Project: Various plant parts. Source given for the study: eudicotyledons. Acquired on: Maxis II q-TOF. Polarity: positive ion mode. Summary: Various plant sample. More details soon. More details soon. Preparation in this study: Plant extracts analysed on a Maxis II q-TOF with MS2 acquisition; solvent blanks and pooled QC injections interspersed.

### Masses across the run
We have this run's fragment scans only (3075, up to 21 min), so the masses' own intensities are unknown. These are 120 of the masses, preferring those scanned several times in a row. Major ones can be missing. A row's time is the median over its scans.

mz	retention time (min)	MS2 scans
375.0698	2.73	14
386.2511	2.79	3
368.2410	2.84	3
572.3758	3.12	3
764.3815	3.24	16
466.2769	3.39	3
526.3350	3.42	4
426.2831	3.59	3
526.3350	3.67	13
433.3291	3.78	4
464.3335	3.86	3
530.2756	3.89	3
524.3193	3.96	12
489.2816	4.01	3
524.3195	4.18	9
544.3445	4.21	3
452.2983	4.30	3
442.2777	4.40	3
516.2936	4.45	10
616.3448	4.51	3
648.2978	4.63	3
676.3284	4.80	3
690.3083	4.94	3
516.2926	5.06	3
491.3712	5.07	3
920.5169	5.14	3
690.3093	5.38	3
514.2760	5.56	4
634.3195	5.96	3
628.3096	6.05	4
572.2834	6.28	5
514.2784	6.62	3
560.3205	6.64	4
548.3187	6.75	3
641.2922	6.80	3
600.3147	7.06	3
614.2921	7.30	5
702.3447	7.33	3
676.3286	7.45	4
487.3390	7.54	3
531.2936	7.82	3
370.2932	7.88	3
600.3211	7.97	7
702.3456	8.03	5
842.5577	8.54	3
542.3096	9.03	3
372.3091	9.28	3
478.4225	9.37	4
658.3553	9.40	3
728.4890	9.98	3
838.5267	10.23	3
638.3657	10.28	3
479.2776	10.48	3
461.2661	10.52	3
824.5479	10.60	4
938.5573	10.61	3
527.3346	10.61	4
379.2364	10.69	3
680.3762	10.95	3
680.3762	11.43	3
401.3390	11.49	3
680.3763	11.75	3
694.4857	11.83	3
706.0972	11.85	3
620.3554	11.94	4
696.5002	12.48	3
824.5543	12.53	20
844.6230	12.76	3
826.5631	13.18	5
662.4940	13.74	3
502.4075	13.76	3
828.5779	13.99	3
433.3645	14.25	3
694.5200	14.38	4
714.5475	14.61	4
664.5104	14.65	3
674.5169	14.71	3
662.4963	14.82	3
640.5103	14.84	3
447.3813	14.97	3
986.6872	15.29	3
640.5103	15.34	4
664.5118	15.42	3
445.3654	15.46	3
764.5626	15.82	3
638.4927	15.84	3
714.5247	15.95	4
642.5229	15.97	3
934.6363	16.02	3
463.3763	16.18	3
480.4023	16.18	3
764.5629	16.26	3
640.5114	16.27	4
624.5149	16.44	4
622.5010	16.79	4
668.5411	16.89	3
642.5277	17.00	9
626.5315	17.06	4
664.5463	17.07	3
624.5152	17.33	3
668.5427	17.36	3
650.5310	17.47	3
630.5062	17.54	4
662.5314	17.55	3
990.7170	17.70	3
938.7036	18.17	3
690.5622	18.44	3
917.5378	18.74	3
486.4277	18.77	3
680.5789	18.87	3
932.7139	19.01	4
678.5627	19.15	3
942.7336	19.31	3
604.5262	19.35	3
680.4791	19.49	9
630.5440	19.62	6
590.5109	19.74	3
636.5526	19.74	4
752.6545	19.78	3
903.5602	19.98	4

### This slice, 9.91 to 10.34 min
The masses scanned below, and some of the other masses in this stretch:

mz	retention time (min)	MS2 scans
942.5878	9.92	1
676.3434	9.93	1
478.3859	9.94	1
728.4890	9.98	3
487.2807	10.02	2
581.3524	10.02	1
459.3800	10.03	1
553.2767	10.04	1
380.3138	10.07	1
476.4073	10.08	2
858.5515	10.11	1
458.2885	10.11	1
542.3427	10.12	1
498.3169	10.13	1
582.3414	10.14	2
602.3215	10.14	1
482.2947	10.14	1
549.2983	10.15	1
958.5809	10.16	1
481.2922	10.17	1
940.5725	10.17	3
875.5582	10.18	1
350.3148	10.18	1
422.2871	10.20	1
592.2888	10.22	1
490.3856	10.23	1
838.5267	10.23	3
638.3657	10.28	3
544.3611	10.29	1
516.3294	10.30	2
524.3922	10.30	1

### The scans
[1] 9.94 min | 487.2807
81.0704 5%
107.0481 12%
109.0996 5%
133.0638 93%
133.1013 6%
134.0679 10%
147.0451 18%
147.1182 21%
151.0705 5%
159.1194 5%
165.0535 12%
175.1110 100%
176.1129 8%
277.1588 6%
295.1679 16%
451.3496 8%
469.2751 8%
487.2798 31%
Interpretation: Ion formula probably C32H39O4+.
Peak formulas, by exact mass: 81.0704: C6H9+; 107.0481: C7H7O+; 133.0638: C9H9O+; 165.0535: C9H9O3+; 175.1110: C12H15O+; 277.1588: C20H21O+; 295.1679: C20H23O2+; 469.2751: C32H37O3+ (loss of H2O); 487.2798: C32H39O4+ precursor

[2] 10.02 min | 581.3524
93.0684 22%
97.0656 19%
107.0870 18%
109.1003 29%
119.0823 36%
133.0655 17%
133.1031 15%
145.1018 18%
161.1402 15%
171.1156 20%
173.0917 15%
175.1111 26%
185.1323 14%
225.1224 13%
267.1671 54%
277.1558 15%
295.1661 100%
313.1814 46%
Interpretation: By mass alone: 109.1003 C8H13+. No formula scored well. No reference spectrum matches.

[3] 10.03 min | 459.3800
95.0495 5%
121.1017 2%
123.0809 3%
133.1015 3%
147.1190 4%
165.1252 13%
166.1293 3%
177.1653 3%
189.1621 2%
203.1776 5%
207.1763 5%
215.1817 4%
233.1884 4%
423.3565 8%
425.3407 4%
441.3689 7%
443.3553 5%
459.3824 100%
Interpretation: Ion formula C30H51O3+; adduct and structure open.

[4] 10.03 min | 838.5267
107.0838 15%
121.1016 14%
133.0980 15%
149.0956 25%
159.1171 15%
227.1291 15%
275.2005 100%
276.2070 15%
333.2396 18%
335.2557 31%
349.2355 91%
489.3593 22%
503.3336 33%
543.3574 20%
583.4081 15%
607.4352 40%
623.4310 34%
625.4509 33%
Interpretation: No formula scored well. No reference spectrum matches.

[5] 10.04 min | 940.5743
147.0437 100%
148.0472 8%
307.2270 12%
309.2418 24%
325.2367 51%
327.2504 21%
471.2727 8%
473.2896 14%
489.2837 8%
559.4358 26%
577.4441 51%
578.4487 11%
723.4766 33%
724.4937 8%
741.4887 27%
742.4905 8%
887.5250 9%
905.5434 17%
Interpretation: Ion formula probably C53H82NO13+. Another ion of the same compound would help confirm this.
Peak formulas, by exact mass: 147.0437: C9H7O2+; 307.2270: C19H31O3+; 309.2418: C19H33O3+; 325.2367: C19H33O4+; 327.2504: C19H35O4+; 471.2727: C28H39O6+; 473.2896: C28H41O6+; 489.2837: C28H41O7+; 559.4358: C35H59O5+; 577.4441: C35H61O6+; 723.4766: C44H67O8+; 741.4887: C44H69O9+; 887.5250: C53H75O11+ (loss of 2 H2O + NH3); 905.5434: C53H77O12+ (loss of H2O + NH3)

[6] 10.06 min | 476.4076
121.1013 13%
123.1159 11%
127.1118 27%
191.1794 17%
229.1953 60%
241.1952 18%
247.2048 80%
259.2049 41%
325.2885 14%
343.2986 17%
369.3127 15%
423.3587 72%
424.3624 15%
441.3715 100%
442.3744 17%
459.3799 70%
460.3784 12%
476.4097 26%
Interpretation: Ion formula C30H54NO3+; adduct and structure open.
Peak formulas, by exact mass: 123.1159: C9H15+; 127.1118: C8H15O+; 191.1794: C14H23+; 229.1953: C17H25+; 241.1952: C18H25+; 247.2048: C17H27O+; 259.2049: C18H27O+; 343.2986: C24H39O+; 423.3587: C30H47O+ (loss of 2 H2O + NH3); 441.3715: C30H49O2+ (loss of H2O + NH3); 459.3799: C30H51O3+ (loss of NH3); 460.3784: C29H50NO3+ (loss of CH4); 476.4097: C30H54NO3+ precursor

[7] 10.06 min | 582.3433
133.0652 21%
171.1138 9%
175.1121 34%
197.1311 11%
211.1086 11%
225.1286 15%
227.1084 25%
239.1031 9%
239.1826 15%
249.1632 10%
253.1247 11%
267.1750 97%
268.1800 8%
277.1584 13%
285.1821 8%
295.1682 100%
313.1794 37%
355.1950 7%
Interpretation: Likely formula C34H44O7 ([M+NH4]+, ion C34H48NO7+). Class: Prenol lipids.
Peak formulas, by exact mass: 133.0652: C9H9O+; 175.1121: C12H15O+; 197.1311: C15H17+; 249.1632: C19H21+; 267.1750: C19H23O+; 277.1584: C20H21O+; 295.1682: C20H23O2+; 313.1794: C20H25O3+

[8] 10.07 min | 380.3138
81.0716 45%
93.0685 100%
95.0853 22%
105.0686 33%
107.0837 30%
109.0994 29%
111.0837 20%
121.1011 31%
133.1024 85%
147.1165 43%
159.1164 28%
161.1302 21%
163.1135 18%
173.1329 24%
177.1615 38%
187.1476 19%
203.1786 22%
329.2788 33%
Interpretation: Ion formula probably C23H42NO3+.

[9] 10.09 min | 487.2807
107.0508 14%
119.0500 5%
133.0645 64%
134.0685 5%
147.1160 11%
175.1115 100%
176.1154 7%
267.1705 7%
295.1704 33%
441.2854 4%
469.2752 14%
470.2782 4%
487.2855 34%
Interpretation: Ion formula probably C32H39O4+.
Peak formulas, by exact mass: 133.0645: C9H9O+; 175.1115: C12H15O+; 469.2752: C32H37O3+ (loss of H2O); 487.2855: C32H39O4+ precursor

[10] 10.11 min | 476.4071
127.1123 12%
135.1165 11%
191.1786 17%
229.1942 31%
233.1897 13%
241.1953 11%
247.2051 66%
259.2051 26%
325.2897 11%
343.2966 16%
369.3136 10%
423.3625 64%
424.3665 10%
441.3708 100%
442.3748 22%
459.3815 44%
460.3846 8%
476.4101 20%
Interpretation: Ion formula C30H54NO3+; adduct and structure open.
Peak formulas, by exact mass: 127.1123: C8H15O+; 191.1786: C14H23+; 229.1942: C17H25+; 233.1897: C16H25O+; 241.1953: C18H25+; 247.2051: C17H27O+; 259.2051: C18H27O+; 343.2966: C24H39O+; 423.3625: C30H47O+ (loss of 2 H2O + NH3); 441.3708: C30H49O2+ (loss of H2O + NH3); 459.3815: C30H51O3+ (loss of NH3); 476.4101: C30H54NO3+ precursor

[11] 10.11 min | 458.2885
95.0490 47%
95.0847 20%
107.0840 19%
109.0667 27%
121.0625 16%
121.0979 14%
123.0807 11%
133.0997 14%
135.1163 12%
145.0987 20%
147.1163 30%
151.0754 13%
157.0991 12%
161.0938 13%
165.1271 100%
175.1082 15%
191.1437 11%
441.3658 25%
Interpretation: By mass alone: 123.0807 C8H11O+, 95.0847 C7H11+. No formula scored well. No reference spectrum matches.

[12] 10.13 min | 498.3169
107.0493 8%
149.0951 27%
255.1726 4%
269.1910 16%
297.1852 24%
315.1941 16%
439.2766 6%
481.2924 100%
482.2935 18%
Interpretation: Ion formula probably C30H44NO5+.
Peak formulas, by exact mass: 107.0493: C7H7O+; 149.0951: C10H13O+; 255.1726: C18H23O+; 297.1852: C20H25O2+; 315.1941: C20H27O3+; 481.2924: C30H41O5+ (loss of NH3)

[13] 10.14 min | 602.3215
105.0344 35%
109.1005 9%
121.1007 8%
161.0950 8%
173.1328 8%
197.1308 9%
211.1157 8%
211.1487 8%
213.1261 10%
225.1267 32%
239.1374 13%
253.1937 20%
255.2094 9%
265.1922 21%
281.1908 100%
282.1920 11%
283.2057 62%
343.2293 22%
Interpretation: By mass alone: 173.1328 C13H17+, 109.1005 C8H13+. No formula scored well. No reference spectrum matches.

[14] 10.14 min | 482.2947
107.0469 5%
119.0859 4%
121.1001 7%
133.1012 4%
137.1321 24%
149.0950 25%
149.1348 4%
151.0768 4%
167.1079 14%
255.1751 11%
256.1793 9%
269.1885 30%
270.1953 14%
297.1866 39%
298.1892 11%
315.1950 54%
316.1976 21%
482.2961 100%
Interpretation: By mass alone: 137.1321 C10H17+, 119.0859 C9H11+. No formula scored well. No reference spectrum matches.

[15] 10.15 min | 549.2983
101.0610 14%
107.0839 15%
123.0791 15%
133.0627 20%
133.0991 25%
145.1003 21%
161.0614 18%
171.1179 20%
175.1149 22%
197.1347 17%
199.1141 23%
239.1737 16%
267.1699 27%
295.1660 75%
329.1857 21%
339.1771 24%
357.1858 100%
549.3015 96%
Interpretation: No formula scored well. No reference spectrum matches.

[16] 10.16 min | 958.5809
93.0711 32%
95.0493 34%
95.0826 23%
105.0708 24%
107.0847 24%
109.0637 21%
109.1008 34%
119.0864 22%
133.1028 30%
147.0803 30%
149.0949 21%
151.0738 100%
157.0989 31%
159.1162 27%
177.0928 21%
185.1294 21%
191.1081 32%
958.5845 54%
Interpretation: Ion formula probably C53H84NO14+.

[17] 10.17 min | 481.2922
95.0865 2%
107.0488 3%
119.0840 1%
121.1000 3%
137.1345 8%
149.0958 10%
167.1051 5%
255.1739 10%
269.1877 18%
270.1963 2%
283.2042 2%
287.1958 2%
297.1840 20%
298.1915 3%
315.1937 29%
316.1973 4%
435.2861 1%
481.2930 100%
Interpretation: By mass alone: 149.0958 C10H13O+. No formula scored well. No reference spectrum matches.

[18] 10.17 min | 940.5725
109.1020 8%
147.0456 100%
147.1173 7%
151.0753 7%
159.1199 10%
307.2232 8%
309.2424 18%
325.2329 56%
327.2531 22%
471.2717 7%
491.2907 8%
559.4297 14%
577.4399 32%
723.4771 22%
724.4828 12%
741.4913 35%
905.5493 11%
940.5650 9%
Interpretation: Ion formula probably C53H82NO13+. Another ion of the same compound would help confirm this.

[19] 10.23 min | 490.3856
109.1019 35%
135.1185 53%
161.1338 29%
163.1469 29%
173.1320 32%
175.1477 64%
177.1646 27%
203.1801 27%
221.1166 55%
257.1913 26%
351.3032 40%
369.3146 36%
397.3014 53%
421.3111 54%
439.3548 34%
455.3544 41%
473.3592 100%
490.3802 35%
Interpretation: Ion formula C30H52NO4+; adduct and structure open.

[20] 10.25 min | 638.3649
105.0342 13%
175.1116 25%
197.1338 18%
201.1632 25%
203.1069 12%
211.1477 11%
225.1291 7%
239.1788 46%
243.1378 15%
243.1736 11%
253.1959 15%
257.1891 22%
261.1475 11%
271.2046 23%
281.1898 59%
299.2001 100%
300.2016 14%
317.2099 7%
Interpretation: Ion formula probably C37H52NO8+.
Peak formulas, by exact mass: 105.0342: C7H5O+; 175.1116: C12H15O+; 201.1632: C15H21+; 203.1069: C13H15O2+; 211.1477: C16H19+; 239.1788: C18H23+; 243.1378: C16H19O2+; 243.1736: C17H23O+; 253.1959: C19H25+; 257.1891: C18H25O+; 261.1475: C16H21O3+; 271.2046: C19H27O+; 281.1898: C20H25O+; 299.2001: C20H27O2+; 317.2099: C20H29O3+

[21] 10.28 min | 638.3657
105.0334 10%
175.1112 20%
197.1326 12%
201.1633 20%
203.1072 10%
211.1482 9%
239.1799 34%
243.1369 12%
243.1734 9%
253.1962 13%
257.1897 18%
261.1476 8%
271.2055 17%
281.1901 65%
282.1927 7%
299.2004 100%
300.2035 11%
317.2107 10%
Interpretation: Ion formula probably C37H52NO8+.
Peak formulas, by exact mass: 105.0334: C7H5O+; 175.1112: C12H15O+; 197.1326: C15H17+; 201.1633: C15H21+; 203.1072: C13H15O2+; 211.1482: C16H19+; 239.1799: C18H23+; 243.1369: C16H19O2+; 243.1734: C17H23O+; 257.1897: C18H25O+; 261.1476: C16H21O3+; 271.2055: C19H27O+; 281.1901: C20H25O+; 299.2004: C20H27O2+; 317.2107: C20H29O3+

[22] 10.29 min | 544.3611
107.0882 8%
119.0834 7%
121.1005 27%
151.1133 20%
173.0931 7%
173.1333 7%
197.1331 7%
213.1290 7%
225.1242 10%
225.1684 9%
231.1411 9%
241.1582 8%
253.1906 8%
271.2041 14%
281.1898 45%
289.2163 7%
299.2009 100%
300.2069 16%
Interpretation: Ion formula probably C32H50NO6+.
Peak formulas, by exact mass: 197.1331: C15H17+; 241.1582: C17H21O+; 271.2041: C19H27O+; 281.1898: C20H25O+; 289.2163: C19H29O2+; 299.2009: C20H27O2+

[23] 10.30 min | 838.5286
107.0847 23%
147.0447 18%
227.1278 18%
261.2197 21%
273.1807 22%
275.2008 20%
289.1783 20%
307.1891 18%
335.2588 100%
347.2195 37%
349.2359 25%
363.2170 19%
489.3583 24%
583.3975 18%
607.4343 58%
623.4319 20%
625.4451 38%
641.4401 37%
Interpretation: By mass alone: 107.0847 C8H11+. No formula scored well. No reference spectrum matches.

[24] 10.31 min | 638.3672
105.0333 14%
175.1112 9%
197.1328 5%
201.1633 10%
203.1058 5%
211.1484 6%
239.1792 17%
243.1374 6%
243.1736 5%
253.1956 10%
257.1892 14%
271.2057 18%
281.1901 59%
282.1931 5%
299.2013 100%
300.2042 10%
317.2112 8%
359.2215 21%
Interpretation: Ion formula probably C37H52NO8+.
Peak formulas, by exact mass: 105.0333: C7H5O+; 175.1112: C12H15O+; 197.1328: C15H17+; 201.1633: C15H21+; 203.1058: C13H15O2+; 211.1484: C16H19+; 239.1792: C18H23+; 243.1374: C16H19O2+; 243.1736: C17H23O+; 253.1956: C19H25+; 257.1892: C18H25O+; 271.2057: C19H27O+; 281.1901: C20H25O+; 299.2013: C20H27O2+; 317.2112: C20H29O3+; 359.2215: C22H31O4+

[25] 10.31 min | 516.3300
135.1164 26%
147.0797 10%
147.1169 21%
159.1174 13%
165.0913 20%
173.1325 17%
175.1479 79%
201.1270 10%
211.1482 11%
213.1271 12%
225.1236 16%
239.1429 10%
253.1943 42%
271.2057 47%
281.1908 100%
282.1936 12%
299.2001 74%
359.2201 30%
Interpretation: Likely formula C30H42O6 ([M+NH4]+, ion C30H46NO6+). Class: Prenol lipids.
Peak formulas, by exact mass: 147.0797: C10H11O+; 165.0913: C10H13O2+; 173.1325: C13H17+; 175.1479: C13H19+; 201.1270: C14H17O+; 211.1482: C16H19+; 213.1271: C15H17O+; 239.1429: C17H19O+; 253.1943: C19H25+; 271.2057: C19H27O+; 281.1908: C20H25O+; 299.2001: C20H27O2+; 359.2201: C22H31O4+

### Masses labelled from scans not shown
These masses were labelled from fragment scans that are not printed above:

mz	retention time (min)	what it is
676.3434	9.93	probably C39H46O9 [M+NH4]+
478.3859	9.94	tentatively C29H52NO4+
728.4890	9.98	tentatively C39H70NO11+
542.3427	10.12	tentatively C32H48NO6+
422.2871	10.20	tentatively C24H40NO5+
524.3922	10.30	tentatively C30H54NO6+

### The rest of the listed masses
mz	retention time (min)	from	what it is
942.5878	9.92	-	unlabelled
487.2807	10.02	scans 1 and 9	tentatively C32H39O4+
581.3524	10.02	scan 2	unlabelled
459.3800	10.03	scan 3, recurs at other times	probably C30H51O3+ (perhaps background, or a peak's tail)
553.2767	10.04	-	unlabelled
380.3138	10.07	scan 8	tentatively C23H42NO3+
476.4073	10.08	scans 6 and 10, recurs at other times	C30H54NO3+ (perhaps background, or a peak's tail)
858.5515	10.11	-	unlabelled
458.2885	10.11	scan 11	unlabelled
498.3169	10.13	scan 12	tentatively C30H44NO5+
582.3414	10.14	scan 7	probably C34H44O7 [M+NH4]+
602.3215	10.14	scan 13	unlabelled
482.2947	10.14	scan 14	unlabelled
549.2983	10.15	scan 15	unlabelled
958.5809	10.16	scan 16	tentatively C53H84NO14+
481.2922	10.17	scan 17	unlabelled
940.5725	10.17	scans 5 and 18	tentatively C53H82NO13+
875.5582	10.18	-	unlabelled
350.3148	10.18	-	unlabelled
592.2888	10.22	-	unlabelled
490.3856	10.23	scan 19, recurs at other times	probably C30H52NO4+ (perhaps background, or a peak's tail)
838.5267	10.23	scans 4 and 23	unlabelled
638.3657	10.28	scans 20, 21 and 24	tentatively C37H52NO8+
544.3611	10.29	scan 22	tentatively C32H50NO6+
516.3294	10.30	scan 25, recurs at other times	probably C30H42O6 [M+NH4]+ (perhaps background, or a peak's tail)